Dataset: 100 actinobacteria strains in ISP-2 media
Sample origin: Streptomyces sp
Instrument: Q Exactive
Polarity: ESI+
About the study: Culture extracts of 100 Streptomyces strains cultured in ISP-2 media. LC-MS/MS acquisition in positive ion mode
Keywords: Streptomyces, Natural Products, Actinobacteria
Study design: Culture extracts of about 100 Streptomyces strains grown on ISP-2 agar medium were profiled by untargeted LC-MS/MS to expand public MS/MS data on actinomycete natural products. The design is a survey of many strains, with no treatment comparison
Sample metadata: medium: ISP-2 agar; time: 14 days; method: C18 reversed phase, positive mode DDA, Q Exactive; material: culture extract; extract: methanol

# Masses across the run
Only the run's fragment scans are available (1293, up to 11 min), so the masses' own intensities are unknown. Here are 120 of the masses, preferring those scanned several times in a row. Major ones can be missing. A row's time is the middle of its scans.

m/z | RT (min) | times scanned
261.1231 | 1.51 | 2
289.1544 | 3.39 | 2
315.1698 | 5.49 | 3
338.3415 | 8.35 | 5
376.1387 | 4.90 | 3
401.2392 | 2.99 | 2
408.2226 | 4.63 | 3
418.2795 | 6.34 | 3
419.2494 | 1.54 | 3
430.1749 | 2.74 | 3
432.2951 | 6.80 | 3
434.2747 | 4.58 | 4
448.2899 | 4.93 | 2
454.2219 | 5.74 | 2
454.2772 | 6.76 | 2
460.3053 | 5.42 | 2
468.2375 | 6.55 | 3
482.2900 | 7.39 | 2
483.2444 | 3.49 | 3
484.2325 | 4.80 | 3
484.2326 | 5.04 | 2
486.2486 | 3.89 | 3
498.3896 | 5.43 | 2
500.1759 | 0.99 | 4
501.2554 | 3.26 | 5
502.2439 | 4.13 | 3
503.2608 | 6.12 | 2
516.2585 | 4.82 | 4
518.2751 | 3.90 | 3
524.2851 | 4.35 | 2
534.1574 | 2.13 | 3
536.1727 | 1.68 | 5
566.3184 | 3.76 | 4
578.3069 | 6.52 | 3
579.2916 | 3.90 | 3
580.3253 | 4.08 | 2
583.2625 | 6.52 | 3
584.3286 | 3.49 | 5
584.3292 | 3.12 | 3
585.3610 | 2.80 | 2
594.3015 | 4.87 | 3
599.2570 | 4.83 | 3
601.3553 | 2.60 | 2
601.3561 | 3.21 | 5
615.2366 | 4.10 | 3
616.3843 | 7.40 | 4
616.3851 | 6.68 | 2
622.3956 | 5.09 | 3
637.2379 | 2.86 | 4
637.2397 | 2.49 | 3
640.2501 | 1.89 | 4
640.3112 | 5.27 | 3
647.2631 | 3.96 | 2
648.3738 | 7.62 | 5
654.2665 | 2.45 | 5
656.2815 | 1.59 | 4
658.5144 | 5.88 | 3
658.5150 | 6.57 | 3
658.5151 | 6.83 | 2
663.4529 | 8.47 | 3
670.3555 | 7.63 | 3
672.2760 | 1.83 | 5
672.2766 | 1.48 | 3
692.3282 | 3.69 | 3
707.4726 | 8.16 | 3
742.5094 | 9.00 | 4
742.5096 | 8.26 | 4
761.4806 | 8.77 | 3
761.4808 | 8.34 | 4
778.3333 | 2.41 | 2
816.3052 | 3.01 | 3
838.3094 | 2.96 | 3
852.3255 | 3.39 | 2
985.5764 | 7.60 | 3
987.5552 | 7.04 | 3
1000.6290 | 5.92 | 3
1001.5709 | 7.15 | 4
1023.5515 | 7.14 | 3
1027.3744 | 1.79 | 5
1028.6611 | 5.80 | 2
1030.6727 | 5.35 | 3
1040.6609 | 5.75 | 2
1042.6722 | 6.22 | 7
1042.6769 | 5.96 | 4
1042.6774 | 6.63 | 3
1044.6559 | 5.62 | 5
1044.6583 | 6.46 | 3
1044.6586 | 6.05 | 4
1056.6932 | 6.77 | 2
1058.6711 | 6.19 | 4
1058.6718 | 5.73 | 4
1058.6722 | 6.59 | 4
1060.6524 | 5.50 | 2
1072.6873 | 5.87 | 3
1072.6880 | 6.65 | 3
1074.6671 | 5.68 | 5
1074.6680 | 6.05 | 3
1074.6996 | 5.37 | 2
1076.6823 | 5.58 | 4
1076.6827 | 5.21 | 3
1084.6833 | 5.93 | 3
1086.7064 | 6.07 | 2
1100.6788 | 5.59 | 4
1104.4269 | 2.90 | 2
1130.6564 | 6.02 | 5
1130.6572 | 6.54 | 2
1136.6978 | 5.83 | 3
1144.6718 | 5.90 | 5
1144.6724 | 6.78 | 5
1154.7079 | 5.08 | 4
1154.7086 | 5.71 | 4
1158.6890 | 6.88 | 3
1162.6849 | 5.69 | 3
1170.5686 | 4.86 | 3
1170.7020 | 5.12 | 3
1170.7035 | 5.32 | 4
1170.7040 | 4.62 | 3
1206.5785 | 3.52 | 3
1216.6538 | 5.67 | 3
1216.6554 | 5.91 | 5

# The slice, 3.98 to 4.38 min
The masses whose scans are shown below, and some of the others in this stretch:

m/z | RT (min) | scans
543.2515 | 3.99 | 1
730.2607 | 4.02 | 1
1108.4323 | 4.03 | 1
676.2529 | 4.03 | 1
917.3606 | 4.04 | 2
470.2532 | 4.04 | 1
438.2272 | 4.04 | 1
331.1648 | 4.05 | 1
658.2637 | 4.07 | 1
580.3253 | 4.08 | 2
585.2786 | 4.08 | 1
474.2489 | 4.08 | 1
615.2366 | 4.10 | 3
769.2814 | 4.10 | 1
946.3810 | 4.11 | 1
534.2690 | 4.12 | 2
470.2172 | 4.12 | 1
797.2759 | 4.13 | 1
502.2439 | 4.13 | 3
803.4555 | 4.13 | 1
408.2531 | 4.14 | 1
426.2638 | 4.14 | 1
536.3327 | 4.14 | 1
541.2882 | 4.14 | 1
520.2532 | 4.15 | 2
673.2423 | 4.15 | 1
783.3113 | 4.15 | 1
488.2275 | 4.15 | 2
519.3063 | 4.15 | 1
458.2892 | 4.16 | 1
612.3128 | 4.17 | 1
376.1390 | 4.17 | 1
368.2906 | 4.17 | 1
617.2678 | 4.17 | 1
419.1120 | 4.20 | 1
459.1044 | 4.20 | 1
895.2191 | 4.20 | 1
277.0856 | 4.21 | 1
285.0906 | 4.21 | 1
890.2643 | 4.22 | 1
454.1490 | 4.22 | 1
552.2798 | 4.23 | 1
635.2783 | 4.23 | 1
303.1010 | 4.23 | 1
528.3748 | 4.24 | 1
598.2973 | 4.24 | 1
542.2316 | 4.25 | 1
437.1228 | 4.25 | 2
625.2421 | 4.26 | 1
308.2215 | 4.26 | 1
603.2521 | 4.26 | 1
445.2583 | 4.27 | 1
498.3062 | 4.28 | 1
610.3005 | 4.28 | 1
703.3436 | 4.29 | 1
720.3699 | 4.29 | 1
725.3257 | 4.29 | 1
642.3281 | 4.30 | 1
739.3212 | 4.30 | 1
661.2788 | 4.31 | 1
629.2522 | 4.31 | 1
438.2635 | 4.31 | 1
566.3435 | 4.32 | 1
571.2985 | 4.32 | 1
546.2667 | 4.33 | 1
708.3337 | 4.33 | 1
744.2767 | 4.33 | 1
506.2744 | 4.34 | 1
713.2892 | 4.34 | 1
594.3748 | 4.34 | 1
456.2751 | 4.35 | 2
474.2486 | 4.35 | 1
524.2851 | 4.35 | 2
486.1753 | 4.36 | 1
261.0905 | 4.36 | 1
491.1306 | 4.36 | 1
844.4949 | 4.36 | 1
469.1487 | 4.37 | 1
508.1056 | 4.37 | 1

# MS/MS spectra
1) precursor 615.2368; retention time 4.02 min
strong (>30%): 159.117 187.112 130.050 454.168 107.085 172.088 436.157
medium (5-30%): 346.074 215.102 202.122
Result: Ion formula probably C31H39N2O9S+. This ion alone may not settle the call. Estimated probability 0.76.
Annotated peaks:
107.085 = C8H11+
130.050 = C5H8NO3+
159.117 = C12H15+
172.088 = C12H12O+•
187.112 = C13H15O+
202.122 = C13H16NO+
215.102 = C9H15N2O4+
346.074 = C17H16NO5S+
436.157 = C25H26NO4S+
454.168 = C25H28NO5S+

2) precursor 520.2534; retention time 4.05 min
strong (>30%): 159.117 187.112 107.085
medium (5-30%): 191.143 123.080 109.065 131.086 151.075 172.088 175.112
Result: The ion is C27H38NO9+. Estimated probability 0.97.
Annotated peaks:
107.085 = C8H11+
109.065 = C7H9O+
123.080 = C8H11O+
131.086 = C10H11+
151.075 = C9H11O2+
159.117 = C12H15+
172.088 = C12H12O+•
175.112 = C12H15O+
187.112 = C13H15O+
191.143 = C13H19O+

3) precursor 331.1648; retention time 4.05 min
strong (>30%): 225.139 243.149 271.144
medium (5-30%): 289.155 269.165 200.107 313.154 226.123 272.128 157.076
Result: Ion C18H23N2O4+, likely [M+H]+ of C18H22N2O4; structure open. Estimated probability 0.91.
Annotated peaks:
157.076 = C10H9N2+
200.107 = C13H14NO+
225.139 = C15H17N2+
226.123 = C15H16NO+
243.149 = C15H19N2O+
269.165 = C17H21N2O+
271.144 = C16H19N2O2+
272.128 = C16H18NO3+
289.155 = C16H21N2O3+
313.154 = C18H21N2O3+

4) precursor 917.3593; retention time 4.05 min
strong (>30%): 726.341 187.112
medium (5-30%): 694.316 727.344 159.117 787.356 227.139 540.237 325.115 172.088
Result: Fragments with one fitting formula: 159.117 C12H15+.

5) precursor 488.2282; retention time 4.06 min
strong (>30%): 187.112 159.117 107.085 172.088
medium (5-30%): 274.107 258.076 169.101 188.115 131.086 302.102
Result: Ion formula probably C26H34NO8+. Estimated probability 0.77.
Annotated peaks:
107.085 = C8H11+
131.086 = C10H11+
159.117 = C12H15+
169.101 = C13H13+
172.088 = C12H12O+•
187.112 = C13H15O+
258.076 = C14H12NO4+
274.107 = C15H16NO4+
302.102 = C16H16NO5+

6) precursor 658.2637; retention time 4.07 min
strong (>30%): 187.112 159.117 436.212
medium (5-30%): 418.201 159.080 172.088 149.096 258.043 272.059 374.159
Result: Fragments with one fitting formula: 159.117 C12H15+, 149.096 C10H13O+.

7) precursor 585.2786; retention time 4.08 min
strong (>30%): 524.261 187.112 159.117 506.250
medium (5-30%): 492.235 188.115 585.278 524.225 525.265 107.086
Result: Ion C29H42N2NaO9+, likely [M+Na]+ of C29H42N2O9; structure open. Estimated probability 0.90.
Annotated peaks:
107.086 = C8H11+
159.117 = C12H15+
187.112 = C13H15O+
492.235 = C27H35NNaO6+
506.250 = C28H37NNaO6+
524.225 = C27H35NNaO8+
524.261 = C28H39NNaO7+
585.278 = C29H42N2NaO9+ (precursor)

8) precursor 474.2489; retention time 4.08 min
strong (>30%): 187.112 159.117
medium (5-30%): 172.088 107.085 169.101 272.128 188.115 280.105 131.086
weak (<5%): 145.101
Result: Ion formula probably C26H36NO7+. This ion alone may not settle the call. Estimated probability 0.53.
Annotated peaks:
107.085 = C8H11+
131.086 = C10H11+
145.101 = C11H13+
159.117 = C12H15+
169.101 = C13H13+
172.088 = C12H12O+•
187.112 = C13H15O+
272.128 = C16H18NO3+

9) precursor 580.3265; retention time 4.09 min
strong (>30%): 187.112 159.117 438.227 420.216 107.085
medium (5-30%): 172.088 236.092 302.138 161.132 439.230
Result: Elutes with scan 7, and the two masses fit one molecule, C29H42N2O9, as [M+Na]+ there and [M+NH4]+ here. Going by this scan only: Candidate ion formulas, none certain: C34H46NO7+, score 0.78. Assuming C34H46NO7+: fragment formulas: 438.227 C26H32NO5+, 420.216 C26H30NO4+, 302.138 C17H20NO4+, 236.092 C12H14NO4+, 187.112 C13H15O+, 161.132 C12H17+, 159.117 C12H15+, 107.085 C8H11+.

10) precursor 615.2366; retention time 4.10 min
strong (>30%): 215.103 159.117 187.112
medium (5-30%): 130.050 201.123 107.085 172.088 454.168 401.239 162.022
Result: Ion formula probably C31H39N2O9S+. This ion alone may not settle the call. Estimated probability 0.78.
Annotated peaks:
107.085 = C8H11+
130.050 = C5H8NO3+
159.117 = C12H15+
162.022 = C5H8NO3S+
172.088 = C12H12O+•
187.112 = C13H15O+
201.123 = C9H17N2O3+
215.103 = C9H15N2O4+
454.168 = C25H28NO5S+

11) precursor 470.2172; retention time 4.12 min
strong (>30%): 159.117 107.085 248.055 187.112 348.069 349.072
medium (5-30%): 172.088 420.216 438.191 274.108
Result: Ion formula probably C26H32NO7+. Estimated probability 0.84.
Annotated peaks:
107.085 = C8H11+
159.117 = C12H15+
172.088 = C12H12O+•
187.112 = C13H15O+
248.055 = C12H10NO5+
274.108 = C15H16NO4+
438.191 = C25H28NO6+

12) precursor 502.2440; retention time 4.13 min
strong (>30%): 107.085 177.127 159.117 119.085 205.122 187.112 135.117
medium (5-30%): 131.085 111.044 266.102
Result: Ion formula probably C27H36NO8+. This ion alone may not settle the call. Estimated probability 0.78.
Annotated peaks:
107.085 = C8H11+
111.044 = C6H7O2+
119.085 = C9H11+
131.085 = C10H11+
135.117 = C10H15+
159.117 = C12H15+
177.127 = C12H17O+
187.112 = C13H15O+
205.122 = C13H17O2+
266.102 = C13H16NO5+

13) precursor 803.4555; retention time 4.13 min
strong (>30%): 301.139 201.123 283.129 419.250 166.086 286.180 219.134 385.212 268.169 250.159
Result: Fragments with one fitting formula: 166.086 C9H12NO2+.

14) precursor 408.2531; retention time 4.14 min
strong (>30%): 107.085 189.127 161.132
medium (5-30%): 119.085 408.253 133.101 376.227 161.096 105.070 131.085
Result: The ion is C26H34NO3+. Estimated probability 0.98.
Annotated peaks:
105.070 = C8H9+
107.085 = C8H11+
119.085 = C9H11+
131.085 = C10H11+
133.101 = C10H13+
161.096 = C11H13O+
161.132 = C12H17+
189.127 = C13H17O+
376.227 = C25H30NO2+
408.253 = C26H34NO3+ (precursor)

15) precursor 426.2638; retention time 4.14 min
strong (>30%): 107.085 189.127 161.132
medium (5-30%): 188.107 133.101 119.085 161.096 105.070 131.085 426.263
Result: The ion is C26H36NO4+. Estimated probability 1.00.
Annotated peaks:
105.070 = C8H9+
107.085 = C8H11+
119.085 = C9H11+
131.085 = C10H11+
133.101 = C10H13+
161.096 = C11H13O+
161.132 = C12H17+
188.107 = C12H14NO+
189.127 = C13H17O+
426.263 = C26H36NO4+ (precursor)

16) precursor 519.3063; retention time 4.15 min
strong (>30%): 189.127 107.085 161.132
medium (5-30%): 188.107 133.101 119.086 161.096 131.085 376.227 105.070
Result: [M+H]+ of C28H42N2O7; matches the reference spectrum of COC1CCC=C(C)C(=O)Nc2cc(O)cc(c2)CC(C)CC(OC)C(O)C(C)C=C(C)C1OC(N)=O. Regioisomers cannot be ruled out by MS2.
Annotated peaks:
105.070 = C8H9+
107.085 = C8H11+
119.086 = C9H11+
131.085 = C10H11+
133.101 = C10H13+
161.096 = C11H13O+
161.132 = C12H17+
188.107 = C12H14NO+
189.127 = C13H17O+
376.227 = C25H30NO2+

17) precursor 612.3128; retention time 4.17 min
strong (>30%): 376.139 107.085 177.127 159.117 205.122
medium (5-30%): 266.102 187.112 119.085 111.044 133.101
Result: Ion C29H46N3O11+, likely [M+NH4]+ of C29H42N2O11; structure open. This ion alone may not settle the call. Estimated probability 0.91.
Annotated peaks:
107.085 = C8H11+
111.044 = C6H7O2+
119.085 = C9H11+
133.101 = C10H13+
159.117 = C12H15+
177.127 = C12H17O+
187.112 = C13H15O+
205.122 = C13H17O2+
266.102 = C13H16NO5+
376.139 = C19H22NO7+

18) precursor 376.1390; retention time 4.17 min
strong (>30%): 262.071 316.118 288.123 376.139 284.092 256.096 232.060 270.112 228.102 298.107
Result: Ion C19H22NO7+, likely [M+H]+ of C19H21NO7; structure open. Estimated probability 0.95.
Annotated peaks:
228.102 = C14H14NO2+
232.060 = C12H10NO4+
256.096 = C15H14NO3+
262.071 = C13H12NO5+
270.112 = C16H16NO3+
284.092 = C16H14NO4+
288.123 = C16H18NO4+
298.107 = C17H16NO4+
316.118 = C17H18NO5+
376.139 = C19H22NO7+ (precursor)

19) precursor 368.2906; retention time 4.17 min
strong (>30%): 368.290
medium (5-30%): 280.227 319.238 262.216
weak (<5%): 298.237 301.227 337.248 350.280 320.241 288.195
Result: Ion C20H38N3O3+, likely [M+H]+ of C20H37N3O3; structure open. Estimated probability 0.90. Likely class: Prenol lipids.
Ranked candidates for C20H37N3O3 [M+H]+:
C=C(CCCO)C1CCC(C)(O)C2CCC(O)(CCNC(=N)NC)C2C1 (0.36)
none of these (0.64)
Annotated peaks:
262.216 = C17H28NO+
280.227 = C17H30NO2+
298.237 = C17H32NO3+
301.227 = C19H29N2O+
319.238 = C19H31N2O2+
337.248 = C19H33N2O3+
350.280 = C20H36N3O2+
368.290 = C20H38N3O3+ (precursor)

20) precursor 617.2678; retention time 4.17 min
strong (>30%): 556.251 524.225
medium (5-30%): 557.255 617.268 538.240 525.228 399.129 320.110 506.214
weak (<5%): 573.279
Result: Comes out with scan 17, and the two masses fit one molecule, C29H42N2O11, as [M+NH4]+ there and [M+Na]+ here. The ion is then C29H42N2NaO11+.
Annotated peaks:
320.110 = C14H19NNaO6+
399.129 = C18H23O10+
524.225 = C27H35NNaO8+
538.240 = C28H37NNaO8+
556.251 = C28H39NNaO9+
617.268 = C29H42N2NaO11+ (precursor)

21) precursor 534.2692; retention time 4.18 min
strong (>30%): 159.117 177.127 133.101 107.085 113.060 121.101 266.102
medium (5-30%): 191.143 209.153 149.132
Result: Ion C28H40NO9+, likely [M+H]+ of C28H39NO9; structure open. Estimated probability 0.81.
Annotated peaks:
107.085 = C8H11+
113.060 = C6H9O2+
121.101 = C9H13+
133.101 = C10H13+
149.132 = C11H17+
159.117 = C12H15+
177.127 = C12H17O+
191.143 = C13H19O+
209.153 = C13H21O2+
266.102 = C13H16NO5+

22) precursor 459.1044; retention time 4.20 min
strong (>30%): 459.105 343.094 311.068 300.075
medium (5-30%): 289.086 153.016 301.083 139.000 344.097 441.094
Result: The ion is C24H20NaO8+. Estimated probability 0.95. Likely class: Benzene and substituted derivatives.
Annotated peaks:
139.000 = C4H4NaO4+
153.016 = C5H6NaO4+
289.086 = C19H13O3+
300.075 = C18H13NaO3+•
301.083 = C18H14NaO3+
311.068 = C19H12NaO3+
343.094 = C20H16NaO4+
441.094 = C24H18NaO7+
459.105 = C24H20NaO8+ (precursor)

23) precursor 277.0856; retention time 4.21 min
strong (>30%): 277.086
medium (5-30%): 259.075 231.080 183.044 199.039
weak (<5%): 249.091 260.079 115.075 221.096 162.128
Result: The ion is C18H13O3+. Estimated probability 1.00.
Annotated peaks:
183.044 = C12H7O2+
199.039 = C12H7O3+
221.096 = C16H13O+
231.080 = C17H11O+
249.091 = C17H13O2+
259.075 = C18H11O2+
277.086 = C18H13O3+ (precursor)

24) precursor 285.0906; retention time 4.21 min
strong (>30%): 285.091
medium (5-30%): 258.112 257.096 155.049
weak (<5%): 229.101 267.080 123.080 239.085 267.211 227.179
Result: Ion formula probably C20H13O2+.

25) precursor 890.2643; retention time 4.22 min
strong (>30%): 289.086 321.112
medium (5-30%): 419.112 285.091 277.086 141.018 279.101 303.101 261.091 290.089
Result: Ion C48H44NO16+, likely [2M+NH4]+ of C24H20O8; structure open. This ion alone may not settle the call. Estimated probability 0.92.
Annotated peaks:
141.018 = C6H5O4+
261.091 = C18H13O2+
277.086 = C18H13O3+
279.101 = C18H15O3+
285.091 = C20H13O2+
289.086 = C19H13O3+
303.101 = C20H15O3+
321.112 = C20H17O4+
419.112 = C24H19O7+

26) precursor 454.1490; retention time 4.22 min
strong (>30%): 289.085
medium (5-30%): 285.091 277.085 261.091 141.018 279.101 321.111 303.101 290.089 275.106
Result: Appears at about the same time as scan 25, and together they fit one molecule, C24H20O8, as [2M+NH4]+ there and [M+NH4]+ here. The ion is then C24H24NO8+.
Ranked candidates for C24H20O8 [M+NH4]+:
Terfestatin C, O=C(O)C1=CC(O)C(O)C(Oc2c(-c3ccccc3)cc(O)c(-c3ccccc3)c2O)O1 (0.08)
O=C(O)C1=CC(O)C(O)C(Oc2cc(-c3ccccc3)c(O)c(O)c2-c2ccccc2)O1 (in silico) (0.04)
none of these (0.88)
Annotated peaks:
141.018 = C6H5O4+
261.091 = C18H13O2+
275.106 = C19H15O2+
277.085 = C18H13O3+
279.101 = C18H15O3+
285.091 = C20H13O2+
289.085 = C19H13O3+
303.101 = C20H15O3+
321.111 = C20H17O4+

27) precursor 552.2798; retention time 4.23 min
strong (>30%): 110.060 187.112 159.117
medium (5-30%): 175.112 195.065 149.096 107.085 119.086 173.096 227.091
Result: The ion is C28H42NO10+. Estimated probability 0.91.
Annotated peaks:
107.085 = C8H11+
110.060 = C6H8NO+
119.086 = C9H11+
149.096 = C10H13O+
159.117 = C12H15+
173.096 = C12H13O+
175.112 = C12H15O+
187.112 = C13H15O+
195.065 = C10H11O4+
227.091 = C11H15O5+

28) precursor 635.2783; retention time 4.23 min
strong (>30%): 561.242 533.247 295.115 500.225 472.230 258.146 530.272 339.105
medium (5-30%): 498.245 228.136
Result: The ion is C29H44N2NaO12+. This ion alone may not settle the call. Estimated probability 0.92.
Annotated peaks:
228.136 = C13H19NNaO+
258.146 = C14H21NNaO2+
295.115 = C13H20NaO6+
339.105 = C14H20NaO8+
472.230 = C24H35NNaO7+
498.245 = C26H37NNaO7+
500.225 = C25H35NNaO8+
530.272 = C27H41NNaO8+
533.247 = C25H38N2NaO9+
561.242 = C26H38N2NaO10+

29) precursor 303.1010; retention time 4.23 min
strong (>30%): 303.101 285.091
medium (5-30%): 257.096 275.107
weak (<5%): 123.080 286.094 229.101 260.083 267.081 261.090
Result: The ion is C20H15O3+. Estimated probability 0.99.
Annotated peaks:
229.101 = C18H13+
257.096 = C19H13O+
261.090 = C18H13O2+
267.081 = C20H11O+
275.107 = C19H15O2+
285.091 = C20H13O2+
303.101 = C20H15O3+ (precursor)

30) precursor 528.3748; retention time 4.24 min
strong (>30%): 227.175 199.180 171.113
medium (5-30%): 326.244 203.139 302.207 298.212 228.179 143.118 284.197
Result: Ion C26H50N5O6+, likely [M+H]+ of C26H49N5O6; structure open. Estimated probability 0.99. Likely class: Carboxylic acids and derivatives.
Annotated peaks:
143.118 = C7H15N2O+
171.113 = C8H15N2O2+
199.180 = C11H23N2O+
203.139 = C9H19N2O3+
227.175 = C12H23N2O2+
284.197 = C14H26N3O3+
298.212 = C15H28N3O3+
302.207 = C14H28N3O4+
326.244 = C17H32N3O3+

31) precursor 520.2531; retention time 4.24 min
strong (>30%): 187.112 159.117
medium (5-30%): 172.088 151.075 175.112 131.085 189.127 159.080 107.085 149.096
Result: The ion is C27H38NO9+. Estimated probability 0.97.
Annotated peaks:
107.085 = C8H11+
131.085 = C10H11+
149.096 = C10H13O+
151.075 = C9H11O2+
159.080 = C11H11O+
159.117 = C12H15+
172.088 = C12H12O+•
175.112 = C12H15O+
187.112 = C13H15O+
189.127 = C13H17O+

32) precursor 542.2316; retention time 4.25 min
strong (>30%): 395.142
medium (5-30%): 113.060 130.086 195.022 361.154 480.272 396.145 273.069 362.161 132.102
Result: Fragments with one fitting formula: 132.102 C6H14NO2+, 130.086 C6H12NO2+, 113.060 C6H9O2+. Candidate ion formulas, none certain: C28H36N3O6S+, score 0.29.

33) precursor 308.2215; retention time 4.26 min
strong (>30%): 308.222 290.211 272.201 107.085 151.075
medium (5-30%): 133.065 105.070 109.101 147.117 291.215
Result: The ion is C18H30NO3+. Estimated probability 0.99.
Annotated peaks:
105.070 = C8H9+
107.085 = C8H11+
109.101 = C8H13+
133.065 = C9H9O+
147.117 = C11H15+
151.075 = C9H11O2+
272.201 = C18H26NO+
290.211 = C18H28NO2+
308.222 = C18H30NO3+ (precursor)

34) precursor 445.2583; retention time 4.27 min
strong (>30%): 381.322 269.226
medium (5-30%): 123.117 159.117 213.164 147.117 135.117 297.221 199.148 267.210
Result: The ion is C26H37O6+. Estimated probability 0.94.
Annotated peaks:
123.117 = C9H15+
135.117 = C10H15+
147.117 = C11H15+
159.117 = C12H15+
199.148 = C15H19+
213.164 = C16H21+
267.210 = C20H27+
269.226 = C20H29+
297.221 = C21H29O+

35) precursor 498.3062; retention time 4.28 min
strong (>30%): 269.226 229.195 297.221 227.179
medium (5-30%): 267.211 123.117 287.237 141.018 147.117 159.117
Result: Ion C26H44NO8+, likely [M+NH4]+ of C26H40O8; structure open. Estimated probability 0.97.
Annotated peaks:
123.117 = C9H15+
141.018 = C6H5O4+
147.117 = C11H15+
159.117 = C12H15+
227.179 = C17H23+
229.195 = C17H25+
267.211 = C20H27+
269.226 = C20H29+
287.237 = C20H31O+

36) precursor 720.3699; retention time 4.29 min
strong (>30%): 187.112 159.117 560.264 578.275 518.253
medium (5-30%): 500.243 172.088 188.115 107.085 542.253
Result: Ion formula probably C36H54N3O12+. This ion alone may not settle the call. Estimated probability 0.71.
Annotated peaks:
107.085 = C8H11+
159.117 = C12H15+
172.088 = C12H12O+•
187.112 = C13H15O+
542.253 = C33H36NO6+
560.264 = C33H38NO7+
578.275 = C33H40NO8+

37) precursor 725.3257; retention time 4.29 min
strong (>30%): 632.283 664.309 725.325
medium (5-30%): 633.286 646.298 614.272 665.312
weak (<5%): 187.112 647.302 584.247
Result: Ion formula probably C36H50N2NaO12+. This ion alone may not settle the call. Estimated probability 0.71.
Annotated peaks:
187.112 = C13H15O+
632.283 = C34H43NNaO9+
646.298 = C35H45NNaO9+
664.309 = C35H47NNaO10+
725.325 = C36H50N2NaO12+ (precursor)

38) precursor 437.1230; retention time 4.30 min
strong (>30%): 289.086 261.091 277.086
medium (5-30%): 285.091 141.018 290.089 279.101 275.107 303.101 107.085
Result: Comes out with scan 25, and the two masses fit one molecule, C24H20O8, as [2M+NH4]+ there and [M+H]+ here. So this ion is probably C24H21O8+.
Ranked candidates for C24H20O8 [M+H]+:
Terfestatin C, O=C(O)C1=CC(O)C(O)C(Oc2c(-c3ccccc3)cc(O)c(-c3ccccc3)c2O)O1 (0.08)
O=C(O)C1=CC(O)C(O)C(Oc2cc(-c3ccccc3)c(O)c(O)c2-c2ccccc2)O1 (in silico) (0.06)
none of these (0.86)
Annotated peaks:
107.085 = C8H11+
141.018 = C6H5O4+
261.091 = C18H13O2+
275.107 = C19H15O2+
277.086 = C18H13O3+
279.101 = C18H15O3+
285.091 = C20H13O2+
289.086 = C19H13O3+
303.101 = C20H15O3+

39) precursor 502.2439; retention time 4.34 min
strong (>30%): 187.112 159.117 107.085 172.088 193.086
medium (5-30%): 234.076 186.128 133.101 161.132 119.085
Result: Ion formula probably C27H36NO8+. Estimated probability 0.58.
Ranked candidates for C27H35NO8 [M+H]+:
Sedecamycin, CC(=O)OC1C=CC(C)=CCC(O)C=CC(C)=CC(NC(=O)C(C)=O)C2(C)C(=O)OC(C1)C(C)C2=O (0.38)
CC(=O)OC1C=CC(C)=CC(NC(=O)C(C)=O)C2(C)C(=O)OC(CC(O)C=CC(C)=CC1)C(C)C2=O (0.05)
none of these (0.57)
Annotated peaks:
107.085 = C8H11+
119.085 = C9H11+
133.101 = C10H13+
159.117 = C12H15+
161.132 = C12H17+
172.088 = C12H12O+•
186.128 = C13H16N+
187.112 = C13H15O+
193.086 = C11H13O3+
234.076 = C12H12NO4+

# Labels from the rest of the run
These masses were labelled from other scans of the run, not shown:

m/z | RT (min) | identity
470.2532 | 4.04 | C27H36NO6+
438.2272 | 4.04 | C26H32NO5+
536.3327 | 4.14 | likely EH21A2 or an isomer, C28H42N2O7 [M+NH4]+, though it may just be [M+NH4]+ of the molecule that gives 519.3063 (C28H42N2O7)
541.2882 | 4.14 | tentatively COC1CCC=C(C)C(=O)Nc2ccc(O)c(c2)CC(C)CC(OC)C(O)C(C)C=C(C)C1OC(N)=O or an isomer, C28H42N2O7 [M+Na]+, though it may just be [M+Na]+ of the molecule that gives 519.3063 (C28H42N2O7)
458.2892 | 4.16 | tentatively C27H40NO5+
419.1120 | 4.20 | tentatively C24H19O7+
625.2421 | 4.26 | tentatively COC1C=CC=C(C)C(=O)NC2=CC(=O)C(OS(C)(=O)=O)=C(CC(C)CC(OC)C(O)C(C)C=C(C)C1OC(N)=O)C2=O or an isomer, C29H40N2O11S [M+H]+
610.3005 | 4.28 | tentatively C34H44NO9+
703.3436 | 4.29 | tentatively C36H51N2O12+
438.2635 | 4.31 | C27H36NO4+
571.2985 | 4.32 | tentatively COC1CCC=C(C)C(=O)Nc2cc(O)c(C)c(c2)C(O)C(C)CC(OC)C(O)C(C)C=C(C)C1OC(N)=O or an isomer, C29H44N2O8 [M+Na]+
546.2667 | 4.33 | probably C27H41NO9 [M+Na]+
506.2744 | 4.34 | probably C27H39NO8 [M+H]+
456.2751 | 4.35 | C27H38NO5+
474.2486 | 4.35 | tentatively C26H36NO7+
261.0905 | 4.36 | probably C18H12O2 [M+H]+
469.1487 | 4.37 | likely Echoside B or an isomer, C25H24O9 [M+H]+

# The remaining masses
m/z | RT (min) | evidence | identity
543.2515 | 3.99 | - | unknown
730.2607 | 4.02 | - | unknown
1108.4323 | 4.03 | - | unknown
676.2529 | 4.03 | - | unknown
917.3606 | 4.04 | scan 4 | unknown
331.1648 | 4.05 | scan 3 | probably C18H22N2O4 [M+H]+
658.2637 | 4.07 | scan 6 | unknown
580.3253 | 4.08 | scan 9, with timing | probably [M+NH4]+ of the molecule that gives 585.2786 (C29H42N2O9)
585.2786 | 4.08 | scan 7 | probably C29H42N2O9 [M+Na]+
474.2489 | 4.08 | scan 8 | tentatively C26H36NO7+
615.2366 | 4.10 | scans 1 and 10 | tentatively C31H39N2O9S+
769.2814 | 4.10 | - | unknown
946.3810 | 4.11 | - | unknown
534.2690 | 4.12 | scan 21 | probably C28H39NO9 [M+H]+
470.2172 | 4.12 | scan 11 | tentatively C26H32NO7+
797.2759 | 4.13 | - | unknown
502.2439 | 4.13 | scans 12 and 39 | tentatively C27H36NO8+
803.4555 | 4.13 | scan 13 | unknown
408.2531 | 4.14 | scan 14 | C26H34NO3+
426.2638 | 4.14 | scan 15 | C26H36NO4+
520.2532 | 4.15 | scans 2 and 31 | C27H38NO9+
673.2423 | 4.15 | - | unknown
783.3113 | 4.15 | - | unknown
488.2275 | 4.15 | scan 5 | tentatively C26H34NO8+
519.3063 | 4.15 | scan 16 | putatively COC1CCC=C(C)C(=O)Nc2cc(O)cc(c2)CC(C)CC(OC)C(O)C(C)C=C(C)C1OC(N)=O, C28H42N2O7 [M+H]+
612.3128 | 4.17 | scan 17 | probably C29H42N2O11 [M+NH4]+
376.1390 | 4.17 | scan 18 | probably C19H21NO7 [M+H]+
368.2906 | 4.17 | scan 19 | probably C20H37N3O3 [M+H]+
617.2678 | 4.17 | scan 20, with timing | probably [M+Na]+ of the molecule that gives 612.3128 (C29H42N2O11)
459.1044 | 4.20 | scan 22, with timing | probably [M+Na]+ of the molecule that gives 437.1228 (C24H20O8)
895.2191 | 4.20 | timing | probably [2M+Na]+ of the molecule that gives 437.1228 (C24H20O8)
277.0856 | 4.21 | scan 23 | C18H13O3+
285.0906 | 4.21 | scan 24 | tentatively C20H13O2+
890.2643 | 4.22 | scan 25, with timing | probably [2M+NH4]+ of the molecule that gives 437.1228 (C24H20O8)
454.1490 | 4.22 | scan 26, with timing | probably [M+NH4]+ of the molecule that gives 437.1228 (C24H20O8)
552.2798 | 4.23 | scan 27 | C28H42NO10+
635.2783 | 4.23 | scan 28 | probably C29H44N2NaO12+
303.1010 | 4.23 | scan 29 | C20H15O3+
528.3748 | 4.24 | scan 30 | probably C26H49N5O6 [M+H]+
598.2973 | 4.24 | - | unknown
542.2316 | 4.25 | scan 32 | unknown
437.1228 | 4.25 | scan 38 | probably C24H20O8 [M+H]+
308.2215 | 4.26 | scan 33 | C18H30NO3+
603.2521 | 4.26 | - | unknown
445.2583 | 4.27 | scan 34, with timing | probably [M+H-2H2O]+ of the molecule that gives 498.3062 (C26H40O8)
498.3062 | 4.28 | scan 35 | probably C26H40O8 [M+NH4]+
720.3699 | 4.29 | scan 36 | tentatively C36H54N3O12+
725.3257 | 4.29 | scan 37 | tentatively C36H50N2NaO12+
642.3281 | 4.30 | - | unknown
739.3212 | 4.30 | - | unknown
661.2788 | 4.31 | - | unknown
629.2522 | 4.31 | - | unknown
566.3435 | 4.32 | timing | probably [M+NH4]+ of the molecule that gives 571.2985 (C29H44N2O8)
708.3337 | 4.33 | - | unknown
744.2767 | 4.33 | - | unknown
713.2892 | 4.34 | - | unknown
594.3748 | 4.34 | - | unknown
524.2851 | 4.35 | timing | probably [M+H]+ of the molecule that gives 546.2667 (C27H41NO9)
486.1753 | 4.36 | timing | probably [M+NH4]+ of the molecule that gives 469.1487 (likely Echoside B or an isomer)
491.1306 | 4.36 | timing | probably [M+Na]+ of the molecule that gives 469.1487 (likely Echoside B or an isomer)
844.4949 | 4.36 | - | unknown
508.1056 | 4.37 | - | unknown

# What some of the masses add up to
- At 4.08 min, 2 masses probably come from one molecule, C29H42N2O9: 585.2786 [M+Na]+ and 580.3253 [M+NH4]+.
- At 4.17 min, 2 masses probably come from one molecule, C29H42N2O11: 612.3128 [M+NH4]+ and 617.2678 [M+Na]+.
- At 4.25 min, 5 masses probably come from one molecule, C24H20O8: 437.1228 [M+H]+, 459.1044 [M+Na]+, 454.1490 [M+NH4]+, 895.2191 [2M+Na]+ and 890.2643 [2M+NH4]+.
- At 4.28 min, 2 masses probably come from one molecule, C26H40O8: 498.3062 [M+NH4]+ and 445.2583 [M+H-2H2O]+.
- At 4.32 min, 2 masses probably come from one molecule, tentatively COC1CCC=C(C)C(=O)Nc2cc(O)c(C)c(c2)C(O)C(C)CC(OC)C(O)C(C)C=C(C)C1OC(N)=O or an isomer (C29H44N2O8): 571.2985 [M+Na]+ and 566.3435 [M+NH4]+.
- At 4.33 min, 2 masses probably come from one molecule, C27H41NO9: 546.2667 [M+Na]+ and 524.2851 [M+H]+.
- At 4.37 min, 3 masses probably come from one molecule, likely Echoside B or an isomer (C25H24O9): 469.1487 [M+H]+, 491.1306 [M+Na]+ and 486.1753 [M+NH4]+.